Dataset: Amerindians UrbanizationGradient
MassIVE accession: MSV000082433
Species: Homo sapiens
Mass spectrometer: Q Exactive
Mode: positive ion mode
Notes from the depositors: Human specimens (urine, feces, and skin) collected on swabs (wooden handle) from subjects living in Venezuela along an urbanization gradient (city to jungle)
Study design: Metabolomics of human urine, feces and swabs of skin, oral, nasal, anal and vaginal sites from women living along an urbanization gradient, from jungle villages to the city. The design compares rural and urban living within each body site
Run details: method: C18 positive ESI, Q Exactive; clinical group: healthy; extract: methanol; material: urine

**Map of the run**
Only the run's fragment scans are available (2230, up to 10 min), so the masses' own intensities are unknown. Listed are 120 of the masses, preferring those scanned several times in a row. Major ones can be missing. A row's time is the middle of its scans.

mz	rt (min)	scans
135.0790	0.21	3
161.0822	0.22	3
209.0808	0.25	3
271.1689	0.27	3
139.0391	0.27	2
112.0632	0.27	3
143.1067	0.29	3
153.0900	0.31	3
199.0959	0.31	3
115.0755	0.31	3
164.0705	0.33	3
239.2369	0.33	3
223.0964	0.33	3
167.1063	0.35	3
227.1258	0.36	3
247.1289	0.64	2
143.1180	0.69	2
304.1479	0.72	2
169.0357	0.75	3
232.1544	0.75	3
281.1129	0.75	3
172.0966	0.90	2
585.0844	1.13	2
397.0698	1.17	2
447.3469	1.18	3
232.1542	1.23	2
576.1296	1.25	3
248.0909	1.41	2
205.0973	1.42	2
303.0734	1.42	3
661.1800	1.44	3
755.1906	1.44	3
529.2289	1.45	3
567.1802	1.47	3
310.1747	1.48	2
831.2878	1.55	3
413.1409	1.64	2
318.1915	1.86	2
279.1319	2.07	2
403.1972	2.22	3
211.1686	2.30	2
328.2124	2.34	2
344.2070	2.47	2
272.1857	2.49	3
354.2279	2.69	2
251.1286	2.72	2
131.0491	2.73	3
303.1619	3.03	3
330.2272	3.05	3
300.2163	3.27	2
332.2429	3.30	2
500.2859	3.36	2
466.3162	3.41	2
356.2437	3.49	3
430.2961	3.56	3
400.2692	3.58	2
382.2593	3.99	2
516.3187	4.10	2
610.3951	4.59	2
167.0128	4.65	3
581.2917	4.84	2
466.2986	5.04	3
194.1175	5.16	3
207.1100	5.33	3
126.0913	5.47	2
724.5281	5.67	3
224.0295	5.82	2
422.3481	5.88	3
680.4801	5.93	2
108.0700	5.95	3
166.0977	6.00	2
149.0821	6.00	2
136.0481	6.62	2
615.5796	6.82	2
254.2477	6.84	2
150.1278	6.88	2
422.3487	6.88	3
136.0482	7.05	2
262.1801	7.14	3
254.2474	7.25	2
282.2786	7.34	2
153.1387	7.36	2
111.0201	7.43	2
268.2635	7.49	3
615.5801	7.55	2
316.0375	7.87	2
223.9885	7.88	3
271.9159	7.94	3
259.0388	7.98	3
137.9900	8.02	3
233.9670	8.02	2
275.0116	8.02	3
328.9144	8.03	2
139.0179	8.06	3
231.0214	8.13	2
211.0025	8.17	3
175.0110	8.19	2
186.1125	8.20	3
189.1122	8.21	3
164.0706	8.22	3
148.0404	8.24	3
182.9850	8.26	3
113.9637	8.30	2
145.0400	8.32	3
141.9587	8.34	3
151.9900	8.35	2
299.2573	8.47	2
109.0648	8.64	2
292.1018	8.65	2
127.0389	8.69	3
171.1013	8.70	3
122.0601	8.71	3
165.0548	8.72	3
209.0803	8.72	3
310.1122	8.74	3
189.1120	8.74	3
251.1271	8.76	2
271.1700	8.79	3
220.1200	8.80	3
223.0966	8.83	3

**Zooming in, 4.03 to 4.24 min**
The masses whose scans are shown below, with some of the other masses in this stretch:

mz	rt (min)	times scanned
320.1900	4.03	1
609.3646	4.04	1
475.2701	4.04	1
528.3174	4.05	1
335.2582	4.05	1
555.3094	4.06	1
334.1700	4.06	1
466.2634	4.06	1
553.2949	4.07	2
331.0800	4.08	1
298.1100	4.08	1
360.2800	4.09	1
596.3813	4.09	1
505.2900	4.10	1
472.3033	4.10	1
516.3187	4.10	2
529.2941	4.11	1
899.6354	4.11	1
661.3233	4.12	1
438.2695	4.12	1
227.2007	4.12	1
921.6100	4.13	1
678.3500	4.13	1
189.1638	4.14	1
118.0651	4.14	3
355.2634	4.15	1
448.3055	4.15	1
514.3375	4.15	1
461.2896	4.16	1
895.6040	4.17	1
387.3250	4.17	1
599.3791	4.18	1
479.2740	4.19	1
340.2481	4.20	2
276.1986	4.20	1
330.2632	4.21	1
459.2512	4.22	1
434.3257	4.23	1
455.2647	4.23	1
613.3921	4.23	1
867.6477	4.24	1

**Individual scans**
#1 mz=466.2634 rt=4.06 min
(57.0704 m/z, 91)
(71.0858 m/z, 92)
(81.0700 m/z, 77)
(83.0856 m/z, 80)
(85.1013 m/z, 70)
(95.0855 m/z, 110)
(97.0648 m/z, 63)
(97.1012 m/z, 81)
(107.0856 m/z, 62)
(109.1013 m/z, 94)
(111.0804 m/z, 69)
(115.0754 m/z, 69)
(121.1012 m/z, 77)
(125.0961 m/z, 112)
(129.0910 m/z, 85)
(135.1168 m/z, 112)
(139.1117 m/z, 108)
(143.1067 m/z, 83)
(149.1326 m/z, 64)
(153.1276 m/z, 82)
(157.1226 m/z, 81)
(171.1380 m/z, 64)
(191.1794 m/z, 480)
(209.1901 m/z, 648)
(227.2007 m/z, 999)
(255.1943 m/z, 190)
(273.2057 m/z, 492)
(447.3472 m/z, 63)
Ion C21H40NO10+, likely [M+NH4]+ of C21H36O10; structure open. Class: Fatty Acyls.
Peak formulas, by exact mass:
m/z 57.0704 C4H9+
m/z 71.0858 C5H11+
m/z 81.0700 C6H9+
m/z 83.0856 C6H11+
m/z 85.1013 C6H13+
m/z 95.0855 C7H11+
m/z 97.0648 C6H9O+
m/z 97.1012 C7H13+
m/z 107.0856 C8H11+
m/z 109.1013 C8H13+
m/z 111.0804 C7H11O+
m/z 115.0754 C6H11O2+
m/z 121.1012 C9H13+
m/z 125.0961 C8H13O+
m/z 129.0910 C7H13O2+
m/z 135.1168 C10H15+
m/z 139.1117 C9H15O+
m/z 143.1067 C8H15O2+
m/z 149.1326 C11H17+
m/z 153.1276 C10H17O+
m/z 157.1226 C9H17O2+
m/z 171.1380 C10H19O2+
m/z 191.1794 C14H23+
m/z 209.1901 C14H25O+
m/z 227.2007 C14H27O2+
m/z 255.1943 C15H27O3+
m/z 273.2057 C15H29O4+ (loss of C6H11NO6)

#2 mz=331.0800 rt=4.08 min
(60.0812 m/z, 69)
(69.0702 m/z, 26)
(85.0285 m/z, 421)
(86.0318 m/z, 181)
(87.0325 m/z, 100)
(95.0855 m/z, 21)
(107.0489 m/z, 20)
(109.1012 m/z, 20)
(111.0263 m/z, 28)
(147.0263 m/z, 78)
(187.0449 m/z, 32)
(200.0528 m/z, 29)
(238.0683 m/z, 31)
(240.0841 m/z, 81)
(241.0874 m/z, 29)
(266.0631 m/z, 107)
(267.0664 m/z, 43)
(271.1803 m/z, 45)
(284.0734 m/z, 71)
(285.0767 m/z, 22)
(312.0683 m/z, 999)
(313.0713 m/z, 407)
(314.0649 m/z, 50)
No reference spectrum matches. Formula: undetermined. Fragments with one fitting formula: 85.0285 C4H5O2+, 60.0812 C3H10N+.

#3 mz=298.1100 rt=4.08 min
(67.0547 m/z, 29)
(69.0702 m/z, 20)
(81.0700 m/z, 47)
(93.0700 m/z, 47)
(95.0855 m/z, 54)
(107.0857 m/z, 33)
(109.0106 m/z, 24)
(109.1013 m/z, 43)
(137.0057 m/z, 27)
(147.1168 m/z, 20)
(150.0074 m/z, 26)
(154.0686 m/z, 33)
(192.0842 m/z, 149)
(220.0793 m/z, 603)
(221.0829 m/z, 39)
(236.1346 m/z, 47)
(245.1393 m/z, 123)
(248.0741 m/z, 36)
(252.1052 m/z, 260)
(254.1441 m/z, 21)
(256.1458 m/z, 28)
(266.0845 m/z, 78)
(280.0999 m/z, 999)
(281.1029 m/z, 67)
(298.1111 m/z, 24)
Ion C14H20NO4S+, likely [M+H]+ of C14H19NO4S; structure open.
Peak formulas, by exact mass:
m/z 81.0700 C6H9+
m/z 93.0700 C7H9+
m/z 95.0855 C7H11+
m/z 109.1013 C8H13+ (loss of C6H7NO4S)
m/z 192.0842 C11H14NS+ (loss of C3H6O4)
m/z 220.0793 C12H14NOS+ (loss of C2H6O3)
m/z 252.1052 C13H18NO2S+ (loss of CH2O2)
m/z 266.0845 C13H16NO3S+ (loss of CH4O)
m/z 280.0999 C14H18NO3S+ (loss of H2O)
m/z 298.1111 C14H20NO4S+ precursor

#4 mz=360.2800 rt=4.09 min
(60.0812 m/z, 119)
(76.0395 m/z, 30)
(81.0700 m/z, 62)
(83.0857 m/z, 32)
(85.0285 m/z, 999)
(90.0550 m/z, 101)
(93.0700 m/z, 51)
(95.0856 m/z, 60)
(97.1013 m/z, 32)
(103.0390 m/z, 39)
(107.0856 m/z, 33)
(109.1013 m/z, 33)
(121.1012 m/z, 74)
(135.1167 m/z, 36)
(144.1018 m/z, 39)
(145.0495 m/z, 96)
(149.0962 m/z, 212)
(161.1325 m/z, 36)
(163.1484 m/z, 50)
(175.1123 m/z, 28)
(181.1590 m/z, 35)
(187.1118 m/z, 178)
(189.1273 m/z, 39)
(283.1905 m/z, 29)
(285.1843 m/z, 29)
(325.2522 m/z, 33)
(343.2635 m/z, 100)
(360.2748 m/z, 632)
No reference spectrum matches. Formula: undetermined. Fragments with one fitting formula: 149.0962 C10H13O+, 121.1012 C9H13+, 95.0856 C7H11+, 93.0700 C7H9+, 90.0550 C3H8NO2+, 85.0285 C4H5O2+, 81.0700 C6H9+, 60.0812 C3H10N+.

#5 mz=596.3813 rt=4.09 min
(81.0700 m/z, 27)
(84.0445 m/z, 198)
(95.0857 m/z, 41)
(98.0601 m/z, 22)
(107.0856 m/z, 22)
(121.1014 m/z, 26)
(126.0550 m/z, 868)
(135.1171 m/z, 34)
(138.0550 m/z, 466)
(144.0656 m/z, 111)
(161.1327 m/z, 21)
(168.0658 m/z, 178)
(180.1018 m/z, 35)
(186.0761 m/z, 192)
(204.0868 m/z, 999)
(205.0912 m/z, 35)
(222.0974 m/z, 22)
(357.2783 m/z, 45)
[M+H]+ of C32H53NO9; a weak lead is CC(=O)NC1C(OC2CC3C4CCC(C(C)CCC(=O)O)C4(C)CCC3C3(C)CCC(O)CC23)OC(CO)C(O)C1O or something close to it. Class: Steroids and steroid derivatives.
Candidates for C32H53NO9 [M+H]+, with the chance of each:
CC(=O)NC1C(OC2CC3C4CCC(C(C)CCC(=O)O)C4(C)CCC3C3(C)CCC(O)CC23)OC(CO)C(O)C1O 0.11
CC(=O)NC1C(OC2CCC3(C)C(C2)CC(O)C2C3CCC3(C)C(C(C)CCC(=O)O)CCC23)OC(CO)C(O)C1O 0.08
CC(=O)NC1C(OC2CC3CC(O)CCC3(C)C3CCC4(C)C(C(C)CCC(=O)O)CCC4C23)OC(CO)C(O)C1O 0.05
CC(=O)NC1C(OC2CCC3(C)C(CCC4C3CC(O)C3(C)C(C(C)CCC(=O)O)CCC43)C2)OC(CO)C(O)C1O 0.05
CC(=O)NC1C(OC2CCC3(C)C(C2)C(O)CC2C4CCC(C(C)CCC(=O)O)C4(C)CCC23)OC(CO)C(O)C1O 0.04
something else 0.67
Peak formulas, by exact mass:
m/z 84.0445 C4H6NO+
m/z 95.0857 C7H11+
m/z 126.0550 C6H8NO2+
m/z 138.0550 C7H8NO2+
m/z 144.0656 C6H10NO3+
m/z 168.0658 C8H10NO3+
m/z 186.0761 C8H12NO4+
m/z 204.0868 C8H14NO5+
m/z 357.2783 C24H37O2+

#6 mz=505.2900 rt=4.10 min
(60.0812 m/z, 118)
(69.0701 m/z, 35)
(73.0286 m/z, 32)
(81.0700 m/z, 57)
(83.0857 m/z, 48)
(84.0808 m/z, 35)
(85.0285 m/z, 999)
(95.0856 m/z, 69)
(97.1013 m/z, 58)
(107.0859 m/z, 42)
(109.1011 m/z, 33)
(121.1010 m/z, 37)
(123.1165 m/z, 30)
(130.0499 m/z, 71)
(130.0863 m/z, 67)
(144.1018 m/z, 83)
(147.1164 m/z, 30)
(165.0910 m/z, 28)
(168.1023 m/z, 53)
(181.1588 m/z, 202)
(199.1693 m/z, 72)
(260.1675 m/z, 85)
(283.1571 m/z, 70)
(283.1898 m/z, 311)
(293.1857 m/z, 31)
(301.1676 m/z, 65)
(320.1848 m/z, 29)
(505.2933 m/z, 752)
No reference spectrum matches. Candidate ion formulas, none certain: C27H41N2O7+ 0.40. Fragments with one fitting formula: 130.0863 C6H12NO2+, 130.0499 C5H8NO3+, 97.1013 C7H13+, 95.0856 C7H11+, 85.0285 C4H5O2+, 81.0700 C6H9+, 60.0812 C3H10N+.

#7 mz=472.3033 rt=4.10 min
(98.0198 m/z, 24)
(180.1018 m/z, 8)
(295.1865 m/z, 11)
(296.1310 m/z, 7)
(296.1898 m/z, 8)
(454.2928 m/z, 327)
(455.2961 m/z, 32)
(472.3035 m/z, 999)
[M+Na]+ of C26H43NO5; probably Glycoursodeoxycholic acid, CC(CCC(=O)NCC(=O)O)C1CCC2C3C(O)CC4CC(O)CCC4(C)C3CCC12C or a near isomer. Class: Steroids and steroid derivatives.
Candidates for C26H43NO5 [M+Na]+, with the chance of each:
Glycoursodeoxycholic acid, CC(CCC(=O)NCC(=O)O)C1CCC2C3C(O)CC4CC(O)CCC4(C)C3CCC12C 0.22
Glycohyodeoxycholic acid, CC(CCC(=O)NCC(=O)O)C1CCC2C3CC(O)C4CC(O)CCC4(C)C3CCC12C 0.07
glycodeoxycholic acid, CC(CCC(=O)NCC(=O)O)C1CCC2C3CCC4CC(O)CCC4(C)C3CC(O)C12C 0.06
something else 0.65
Peak formulas, by exact mass:
m/z 454.2928 C26H41NNaO4+ (loss of H2O)
m/z 472.3035 C26H43NNaO5+ precursor

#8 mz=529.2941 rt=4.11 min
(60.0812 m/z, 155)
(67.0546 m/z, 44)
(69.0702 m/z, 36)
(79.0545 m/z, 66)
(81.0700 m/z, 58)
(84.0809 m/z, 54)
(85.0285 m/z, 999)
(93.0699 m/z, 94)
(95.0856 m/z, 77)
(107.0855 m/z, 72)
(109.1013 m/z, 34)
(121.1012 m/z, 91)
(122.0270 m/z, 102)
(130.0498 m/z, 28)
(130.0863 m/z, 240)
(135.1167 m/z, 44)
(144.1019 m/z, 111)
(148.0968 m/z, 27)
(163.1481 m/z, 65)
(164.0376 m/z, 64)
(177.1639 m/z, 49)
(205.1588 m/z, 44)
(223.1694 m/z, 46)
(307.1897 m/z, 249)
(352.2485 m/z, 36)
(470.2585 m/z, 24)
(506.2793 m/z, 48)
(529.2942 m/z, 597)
Ion formula probably C26H45N2O7S+. Another ion of the same compound would help confirm this.
Peak formulas, by exact mass:
m/z 60.0812 C3H10N+
m/z 67.0546 C5H7+
m/z 79.0545 C6H7+
m/z 81.0700 C6H9+
m/z 84.0809 C5H10N+
m/z 85.0285 C4H5O2+
m/z 93.0699 C7H9+
m/z 95.0856 C7H11+
m/z 107.0855 C8H11+
m/z 121.1012 C9H13+
m/z 122.0270 C3H8NO2S+
m/z 130.0863 C6H12NO2+
m/z 135.1167 C10H15+
m/z 144.1019 C7H14NO2+
m/z 163.1481 C12H19+
m/z 164.0376 C5H10NO3S+
m/z 177.1639 C13H21+
m/z 205.1588 C14H21O+
m/z 223.1694 C14H23O2+
m/z 307.1897 C18H27O4+
m/z 529.2942 C26H45N2O7S+ precursor

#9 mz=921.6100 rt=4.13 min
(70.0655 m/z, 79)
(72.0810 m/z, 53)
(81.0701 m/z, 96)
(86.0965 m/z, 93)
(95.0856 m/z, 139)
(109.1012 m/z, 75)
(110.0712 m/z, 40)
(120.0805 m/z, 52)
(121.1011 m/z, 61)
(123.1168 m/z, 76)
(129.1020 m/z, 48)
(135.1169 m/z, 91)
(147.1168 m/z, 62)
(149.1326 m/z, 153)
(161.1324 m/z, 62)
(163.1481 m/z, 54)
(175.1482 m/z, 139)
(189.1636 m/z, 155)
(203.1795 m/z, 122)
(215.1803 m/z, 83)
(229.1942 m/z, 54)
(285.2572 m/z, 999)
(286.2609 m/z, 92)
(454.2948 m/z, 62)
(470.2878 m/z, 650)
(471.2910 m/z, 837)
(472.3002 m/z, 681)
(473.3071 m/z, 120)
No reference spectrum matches. Formula: undetermined. Fragments with one fitting formula: 163.1481 C12H19+, 161.1324 C12H17+, 149.1326 C11H17+, 147.1168 C11H15+, 135.1169 C10H15+, 123.1168 C9H15+, 121.1011 C9H13+, 120.0805 C8H10N+, 109.1012 C8H13+, 95.0856 C7H11+, 86.0965 C5H12N+, 81.0701 C6H9+, 72.0810 C4H10N+, 70.0655 C4H8N+.

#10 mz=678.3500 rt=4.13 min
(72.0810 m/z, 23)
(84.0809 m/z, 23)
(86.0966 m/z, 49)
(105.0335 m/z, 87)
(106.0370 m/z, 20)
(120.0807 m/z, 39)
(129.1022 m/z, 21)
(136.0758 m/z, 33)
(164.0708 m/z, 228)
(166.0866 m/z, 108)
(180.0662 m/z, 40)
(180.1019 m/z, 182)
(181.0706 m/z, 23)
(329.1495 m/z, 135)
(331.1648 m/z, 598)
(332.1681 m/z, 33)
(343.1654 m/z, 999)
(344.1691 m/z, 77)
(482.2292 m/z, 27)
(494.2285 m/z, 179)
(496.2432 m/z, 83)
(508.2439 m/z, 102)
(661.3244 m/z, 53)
Ion formula C36H48N5O8+; adduct and structure open. Class: Tetrapyrroles and derivatives.
Peak formulas, by exact mass:
m/z 86.0966 C5H12N+
m/z 105.0335 C7H5O+
m/z 164.0708 C9H10NO2+
m/z 166.0866 C9H12NO2+
m/z 180.0662 C9H10NO3+
m/z 180.1019 C10H14NO2+
m/z 329.1495 C18H21N2O4+
m/z 331.1648 C18H23N2O4+
m/z 343.1654 C19H23N2O4+
m/z 494.2285 C27H32N3O6+ (loss of C9H16N2O2)
m/z 496.2432 C27H34N3O6+ (loss of C9H14N2O2)
m/z 508.2439 C28H34N3O6+ (loss of C8H14N2O2)
m/z 661.3244 C36H45N4O8+ (loss of NH3)

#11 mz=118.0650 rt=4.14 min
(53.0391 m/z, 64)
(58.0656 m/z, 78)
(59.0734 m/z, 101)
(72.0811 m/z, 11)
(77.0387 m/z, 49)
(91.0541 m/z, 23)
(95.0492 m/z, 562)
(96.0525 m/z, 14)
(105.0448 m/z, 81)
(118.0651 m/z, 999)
Ion formula probably C8H8N+.

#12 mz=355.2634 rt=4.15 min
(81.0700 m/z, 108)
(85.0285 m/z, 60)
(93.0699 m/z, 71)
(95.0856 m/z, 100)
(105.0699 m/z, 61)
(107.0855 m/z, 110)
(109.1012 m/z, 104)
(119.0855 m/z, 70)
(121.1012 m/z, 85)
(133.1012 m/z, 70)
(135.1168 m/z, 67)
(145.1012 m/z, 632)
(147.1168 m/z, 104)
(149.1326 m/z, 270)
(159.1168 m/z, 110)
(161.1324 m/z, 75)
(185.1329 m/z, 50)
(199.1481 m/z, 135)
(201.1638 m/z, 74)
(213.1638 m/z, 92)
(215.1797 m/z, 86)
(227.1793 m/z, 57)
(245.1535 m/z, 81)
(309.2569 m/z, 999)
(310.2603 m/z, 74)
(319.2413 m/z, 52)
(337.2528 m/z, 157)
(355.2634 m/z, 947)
Ion formula C24H35O2+; adduct and structure open. Class: Steroids and steroid derivatives.
Peak formulas, by exact mass:
m/z 81.0700 C6H9+
m/z 85.0285 C4H5O2+
m/z 93.0699 C7H9+
m/z 95.0856 C7H11+
m/z 105.0699 C8H9+
m/z 107.0855 C8H11+
m/z 109.1012 C8H13+
m/z 119.0855 C9H11+
m/z 121.1012 C9H13+
m/z 133.1012 C10H13+
m/z 135.1168 C10H15+
m/z 145.1012 C11H13+
m/z 147.1168 C11H15+
m/z 149.1326 C11H17+
m/z 159.1168 C12H15+ (loss of C12H20O2)
m/z 161.1324 C12H17+ (loss of C12H18O2)
m/z 185.1329 C14H17+ (loss of C10H18O2)
m/z 199.1481 C15H19+ (loss of C9H16O2)
m/z 201.1638 C15H21+ (loss of C9H14O2)
m/z 213.1638 C16H21+ (loss of C8H14O2)
m/z 215.1797 C16H23+ (loss of C8H12O2)
m/z 227.1793 C17H23+ (loss of C7H12O2)
m/z 245.1535 C16H21O2+ (loss of C8H14)
m/z 309.2569 C23H33+ (loss of CH2O2)
m/z 319.2413 C24H31+ (loss of 2 H2O)
m/z 337.2528 C24H33O+ (loss of H2O)
m/z 355.2634 C24H35O2+ precursor

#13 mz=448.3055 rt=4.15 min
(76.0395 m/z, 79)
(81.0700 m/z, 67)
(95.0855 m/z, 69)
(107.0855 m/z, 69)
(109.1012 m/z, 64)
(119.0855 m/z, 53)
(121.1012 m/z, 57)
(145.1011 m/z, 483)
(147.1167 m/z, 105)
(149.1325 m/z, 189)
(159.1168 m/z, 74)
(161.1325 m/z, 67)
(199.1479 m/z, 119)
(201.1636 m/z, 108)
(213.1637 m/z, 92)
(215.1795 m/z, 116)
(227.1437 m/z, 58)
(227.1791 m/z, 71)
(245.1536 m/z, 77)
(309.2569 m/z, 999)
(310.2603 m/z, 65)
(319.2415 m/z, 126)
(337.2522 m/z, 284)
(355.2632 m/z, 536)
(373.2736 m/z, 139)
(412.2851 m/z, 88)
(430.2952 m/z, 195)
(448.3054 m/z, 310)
Ion formula C26H42NO5+; adduct and structure open. Class: Steroids and steroid derivatives.
Peak formulas, by exact mass:
m/z 76.0395 C2H6NO2+
m/z 81.0700 C6H9+
m/z 95.0855 C7H11+
m/z 107.0855 C8H11+
m/z 109.1012 C8H13+
m/z 119.0855 C9H11+
m/z 121.1012 C9H13+
m/z 145.1011 C11H13+
m/z 147.1167 C11H15+
m/z 149.1325 C11H17+
m/z 159.1168 C12H15+
m/z 161.1325 C12H17+
m/z 199.1479 C15H19+
m/z 201.1636 C15H21+
m/z 213.1637 C16H21+
m/z 215.1795 C16H23+
m/z 227.1437 C16H19O+
m/z 227.1791 C17H23+
m/z 245.1536 C16H21O2+
m/z 309.2569 C23H33+ (loss of C3H9NO5)
m/z 319.2415 C24H31+
m/z 337.2522 C24H33O+
m/z 355.2632 C24H35O2+ (loss of C2H7NO3)
m/z 373.2736 C24H37O3+ (loss of C2H5NO2)
m/z 412.2851 C26H38NO3+ (loss of 2 H2O)
m/z 430.2952 C26H40NO4+ (loss of H2O)
m/z 448.3054 C26H42NO5+ precursor

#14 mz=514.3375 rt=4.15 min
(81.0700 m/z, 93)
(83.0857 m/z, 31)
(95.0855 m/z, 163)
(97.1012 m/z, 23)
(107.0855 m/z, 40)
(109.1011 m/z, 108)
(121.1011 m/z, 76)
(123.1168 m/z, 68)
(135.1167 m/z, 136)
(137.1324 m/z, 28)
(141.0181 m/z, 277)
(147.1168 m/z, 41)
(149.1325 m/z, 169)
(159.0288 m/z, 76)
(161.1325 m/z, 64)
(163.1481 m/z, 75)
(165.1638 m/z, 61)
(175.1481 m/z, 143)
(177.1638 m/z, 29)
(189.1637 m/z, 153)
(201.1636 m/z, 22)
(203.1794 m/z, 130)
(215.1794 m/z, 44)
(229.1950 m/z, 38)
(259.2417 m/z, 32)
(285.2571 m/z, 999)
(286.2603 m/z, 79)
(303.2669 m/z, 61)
[M+NH4]+ of C27H44O8; a weak lead is Pregnanediol glucuronide, CC(O)C1CCC2C3CCC4CC(OC5OC(C(=O)O)C(O)C(O)C5O)CCC4(C)C3CCC12C or something close to it. Class: Steroids and steroid derivatives.
Peak formulas, by exact mass:
m/z 81.0700 C6H9+
m/z 95.0855 C7H11+
m/z 107.0855 C8H11+
m/z 109.1011 C8H13+
m/z 121.1011 C9H13+
m/z 123.1168 C9H15+
m/z 135.1167 C10H15+
m/z 141.0181 C6H5O4+
m/z 147.1168 C11H15+
m/z 149.1325 C11H17+
m/z 159.0288 C6H7O5+
m/z 161.1325 C12H17+
m/z 163.1481 C12H19+
m/z 165.1638 C12H21+
m/z 175.1481 C13H19+
m/z 189.1637 C14H21+
m/z 203.1794 C15H23+
m/z 215.1794 C16H23+
m/z 285.2571 C21H33+
m/z 303.2669 C21H35O+

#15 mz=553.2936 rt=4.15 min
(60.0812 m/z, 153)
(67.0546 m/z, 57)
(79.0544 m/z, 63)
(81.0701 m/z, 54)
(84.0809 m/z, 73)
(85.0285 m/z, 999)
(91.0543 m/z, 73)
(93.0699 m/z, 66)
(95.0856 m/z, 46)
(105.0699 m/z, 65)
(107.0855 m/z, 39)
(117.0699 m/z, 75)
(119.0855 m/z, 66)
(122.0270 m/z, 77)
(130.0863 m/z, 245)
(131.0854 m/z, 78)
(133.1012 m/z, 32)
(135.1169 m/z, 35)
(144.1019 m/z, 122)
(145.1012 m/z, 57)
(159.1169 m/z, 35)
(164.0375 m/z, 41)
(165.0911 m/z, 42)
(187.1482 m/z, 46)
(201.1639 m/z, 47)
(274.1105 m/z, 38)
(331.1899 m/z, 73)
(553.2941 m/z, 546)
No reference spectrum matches. Candidate ion formulas, none certain: C28H45N2O7S+ 0.21. Fragments with one fitting formula: 145.1012 C11H13+, 144.1019 C7H14NO2+, 131.0854 C10H11+, 130.0863 C6H12NO2+, 119.0855 C9H11+, 117.0699 C9H9+, 105.0699 C8H9+, 93.0699 C7H9+, 91.0543 C7H7+, 85.0285 C4H5O2+, 84.0809 C5H10N+, 81.0701 C6H9+, 79.0544 C6H7+, 67.0546 C5H7+, 60.0812 C3H10N+.

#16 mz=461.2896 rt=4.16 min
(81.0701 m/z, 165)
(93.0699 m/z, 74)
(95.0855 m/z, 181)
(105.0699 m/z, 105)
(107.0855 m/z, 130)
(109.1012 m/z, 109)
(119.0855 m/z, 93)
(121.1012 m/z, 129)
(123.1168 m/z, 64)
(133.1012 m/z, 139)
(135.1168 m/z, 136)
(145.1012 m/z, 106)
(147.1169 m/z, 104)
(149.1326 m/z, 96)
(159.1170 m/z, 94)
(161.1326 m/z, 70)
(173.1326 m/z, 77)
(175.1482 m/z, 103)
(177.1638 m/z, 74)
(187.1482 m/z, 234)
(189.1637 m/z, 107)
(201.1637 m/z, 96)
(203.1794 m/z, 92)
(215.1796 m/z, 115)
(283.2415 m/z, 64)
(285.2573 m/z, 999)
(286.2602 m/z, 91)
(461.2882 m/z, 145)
Ion formula C27H41O6+; adduct and structure open. Class: Steroids and steroid derivatives.
Candidates for C27H44O8 [M+H-2H2O]+, with the chance of each:
Pregnanediol glucuronide, CC(O)C1CCC2C3CCC4CC(OC5OC(C(=O)O)C(O)C(O)C5O)CCC4(C)C3CCC12C 0.27
something else 0.73
Peak formulas, by exact mass:
m/z 81.0701 C6H9+
m/z 93.0699 C7H9+
m/z 95.0855 C7H11+
m/z 105.0699 C8H9+
m/z 107.0855 C8H11+
m/z 109.1012 C8H13+
m/z 119.0855 C9H11+
m/z 121.1012 C9H13+
m/z 123.1168 C9H15+
m/z 133.1012 C10H13+
m/z 135.1168 C10H15+
m/z 145.1012 C11H13+
m/z 147.1169 C11H15+
m/z 149.1326 C11H17+
m/z 159.1170 C12H15+
m/z 161.1326 C12H17+
m/z 173.1326 C13H17+
m/z 175.1482 C13H19+
m/z 177.1638 C13H21+
m/z 187.1482 C14H19+
m/z 189.1637 C14H21+
m/z 201.1637 C15H21+
m/z 203.1794 C15H23+
m/z 215.1796 C16H23+
m/z 283.2415 C21H31+ (loss of C6H10O6)
m/z 285.2573 C21H33+ (loss of C6H8O6)
m/z 461.2882 C27H41O6+ precursor

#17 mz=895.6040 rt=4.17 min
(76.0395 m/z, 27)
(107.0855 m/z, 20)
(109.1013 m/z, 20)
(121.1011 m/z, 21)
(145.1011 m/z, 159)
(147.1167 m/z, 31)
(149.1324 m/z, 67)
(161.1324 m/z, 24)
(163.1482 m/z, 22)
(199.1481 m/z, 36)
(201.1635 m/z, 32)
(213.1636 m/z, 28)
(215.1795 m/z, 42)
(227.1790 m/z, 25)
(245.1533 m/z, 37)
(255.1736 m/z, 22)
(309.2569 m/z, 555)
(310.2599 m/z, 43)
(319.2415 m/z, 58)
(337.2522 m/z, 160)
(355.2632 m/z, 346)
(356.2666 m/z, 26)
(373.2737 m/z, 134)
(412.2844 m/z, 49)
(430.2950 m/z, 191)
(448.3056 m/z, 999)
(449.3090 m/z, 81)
Ion formula probably C52H83N2O10+. Class: Steroids and steroid derivatives.
Peak formulas, by exact mass:
m/z 145.1011 C11H13+
m/z 149.1324 C11H17+
m/z 215.1795 C16H23+
m/z 309.2569 C23H33+
m/z 319.2415 C24H31+
m/z 337.2522 C24H33O+
m/z 355.2632 C24H35O2+
m/z 373.2737 C24H37O3+
m/z 412.2844 C26H38NO3+
m/z 430.2950 C26H40NO4+
m/z 448.3056 C26H42NO5+

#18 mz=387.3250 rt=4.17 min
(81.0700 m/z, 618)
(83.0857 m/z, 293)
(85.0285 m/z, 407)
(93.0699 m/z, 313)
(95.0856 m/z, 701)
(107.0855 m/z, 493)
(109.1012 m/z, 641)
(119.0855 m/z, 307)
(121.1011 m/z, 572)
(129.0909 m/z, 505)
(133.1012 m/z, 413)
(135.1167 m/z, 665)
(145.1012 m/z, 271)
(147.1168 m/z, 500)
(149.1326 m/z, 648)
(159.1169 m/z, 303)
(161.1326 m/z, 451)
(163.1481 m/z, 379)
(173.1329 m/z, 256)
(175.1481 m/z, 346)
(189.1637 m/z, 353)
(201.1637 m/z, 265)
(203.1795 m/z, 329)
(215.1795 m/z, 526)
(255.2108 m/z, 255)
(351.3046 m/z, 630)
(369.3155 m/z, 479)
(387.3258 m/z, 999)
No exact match. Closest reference: 24(S)-hydroxycholesterol, CC(C)C(O)CCC(C)C1CCC2C3CC=C4CC(O)CCC4(C)C3CCC12C ([M+H-H2O]+ 385.3465), shifted by +1.9793 (+O -CH2). Ion formula C26H43O2+. The link is tentative.
Peak formulas, by exact mass:
m/z 81.0700 C6H9+
m/z 83.0857 C6H11+
m/z 93.0699 C7H9+
m/z 95.0856 C7H11+
m/z 107.0855 C8H11+
m/z 109.1012 C8H13+
m/z 119.0855 C9H11+
m/z 121.1011 C9H13+
m/z 129.0909 C7H13O2+
m/z 133.1012 C10H13+
m/z 135.1167 C10H15+
m/z 145.1012 C11H13+
m/z 147.1168 C11H15+
m/z 149.1326 C11H17+
m/z 159.1169 C12H15+
m/z 161.1326 C12H17+
m/z 163.1481 C12H19+
m/z 173.1329 C13H17+
m/z 175.1481 C13H19+
m/z 189.1637 C14H21+ (loss of C12H22O2)
m/z 201.1637 C15H21+ (loss of C11H22O2)
m/z 203.1795 C15H23+ (loss of C11H20O2)
m/z 215.1795 C16H23+ (loss of C10H20O2)
m/z 255.2108 C19H27+ (loss of C7H16O2)
m/z 369.3155 C26H41O+ (loss of H2O)
m/z 387.3258 C26H43O2+ precursor

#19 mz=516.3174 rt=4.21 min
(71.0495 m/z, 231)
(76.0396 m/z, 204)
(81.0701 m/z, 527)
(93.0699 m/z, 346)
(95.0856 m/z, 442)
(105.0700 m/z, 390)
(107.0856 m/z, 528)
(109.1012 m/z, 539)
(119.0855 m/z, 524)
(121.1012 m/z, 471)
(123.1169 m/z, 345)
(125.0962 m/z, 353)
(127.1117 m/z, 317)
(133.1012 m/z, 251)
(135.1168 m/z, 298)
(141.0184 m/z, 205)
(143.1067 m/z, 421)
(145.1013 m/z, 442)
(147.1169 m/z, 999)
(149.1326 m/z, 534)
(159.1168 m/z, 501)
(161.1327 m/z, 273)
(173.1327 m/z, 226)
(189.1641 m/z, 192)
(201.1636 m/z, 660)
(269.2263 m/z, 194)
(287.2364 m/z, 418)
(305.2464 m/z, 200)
Ion formula C26H46NO9+; adduct and structure open. Another ion of the same compound would help confirm this.
Peak formulas, by exact mass:
m/z 71.0495 C4H7O+
m/z 81.0701 C6H9+
m/z 93.0699 C7H9+
m/z 95.0856 C7H11+
m/z 105.0700 C8H9+
m/z 107.0856 C8H11+
m/z 109.1012 C8H13+
m/z 119.0855 C9H11+
m/z 121.1012 C9H13+
m/z 123.1169 C9H15+
m/z 125.0962 C8H13O+
m/z 127.1117 C8H15O+
m/z 133.1012 C10H13+
m/z 135.1168 C10H15+
m/z 141.0184 C6H5O4+
m/z 143.1067 C8H15O2+
m/z 145.1013 C11H13+
m/z 147.1169 C11H15+
m/z 149.1326 C11H17+
m/z 159.1168 C12H15+
m/z 161.1327 C12H17+
m/z 173.1327 C13H17+
m/z 189.1641 C14H21+
m/z 201.1636 C15H21+
m/z 269.2263 C20H29+
m/z 287.2364 C20H31O+
m/z 305.2464 C20H33O2+

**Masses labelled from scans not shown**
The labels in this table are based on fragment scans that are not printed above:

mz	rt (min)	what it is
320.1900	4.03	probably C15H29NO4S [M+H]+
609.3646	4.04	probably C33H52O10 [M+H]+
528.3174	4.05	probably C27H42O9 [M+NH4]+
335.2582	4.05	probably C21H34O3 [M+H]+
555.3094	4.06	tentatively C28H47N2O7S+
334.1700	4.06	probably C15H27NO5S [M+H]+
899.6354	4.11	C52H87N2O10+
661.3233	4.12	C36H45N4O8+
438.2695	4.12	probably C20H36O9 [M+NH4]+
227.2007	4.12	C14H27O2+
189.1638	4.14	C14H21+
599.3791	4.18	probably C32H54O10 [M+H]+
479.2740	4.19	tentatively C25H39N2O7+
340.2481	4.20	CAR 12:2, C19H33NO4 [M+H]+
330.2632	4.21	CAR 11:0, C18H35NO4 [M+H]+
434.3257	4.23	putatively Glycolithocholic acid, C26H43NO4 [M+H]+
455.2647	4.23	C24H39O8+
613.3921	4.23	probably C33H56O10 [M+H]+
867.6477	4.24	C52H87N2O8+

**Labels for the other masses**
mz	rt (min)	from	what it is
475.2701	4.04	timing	probably [M+H-2H2O]+ of the molecule that gives 528.3174 (C27H42O9)
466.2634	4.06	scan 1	probably C21H36O10 [M+NH4]+
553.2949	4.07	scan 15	not assigned
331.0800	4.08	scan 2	not assigned
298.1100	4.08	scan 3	probably C14H19NO4S [M+H]+
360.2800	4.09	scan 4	not assigned
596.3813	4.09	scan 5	tentatively CC(=O)NC1C(OC2CC3C4CCC(C(C)CCC(=O)O)C4(C)CCC3C3(C)CCC(O)CC23)OC(CO)C(O)C1O or an isomer, C32H53NO9 [M+H]+
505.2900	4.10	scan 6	not assigned
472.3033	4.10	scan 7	likely Glycoursodeoxycholic acid or an isomer, C26H43NO5 [M+Na]+
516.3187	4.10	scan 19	probably C26H46NO9+
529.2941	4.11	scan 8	tentatively C26H45N2O7S+
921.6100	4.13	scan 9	not assigned
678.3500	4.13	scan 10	C36H48N5O8+
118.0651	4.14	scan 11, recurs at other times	tentatively C8H8N+ (perhaps background, or a peak's tail)
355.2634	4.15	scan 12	C24H35O2+
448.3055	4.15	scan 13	C26H42NO5+
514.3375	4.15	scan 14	tentatively Pregnanediol glucuronide or an isomer, C27H44O8 [M+NH4]+
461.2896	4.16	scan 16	C27H41O6+
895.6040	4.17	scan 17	tentatively C52H83N2O10+
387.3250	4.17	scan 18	C26H43O2+
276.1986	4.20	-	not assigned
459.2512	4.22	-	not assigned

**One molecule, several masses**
- At 4.05 min, 2 masses probably come from one molecule, C27H42O9: 528.3174 [M+NH4]+ and 475.2701 [M+H-2H2O]+.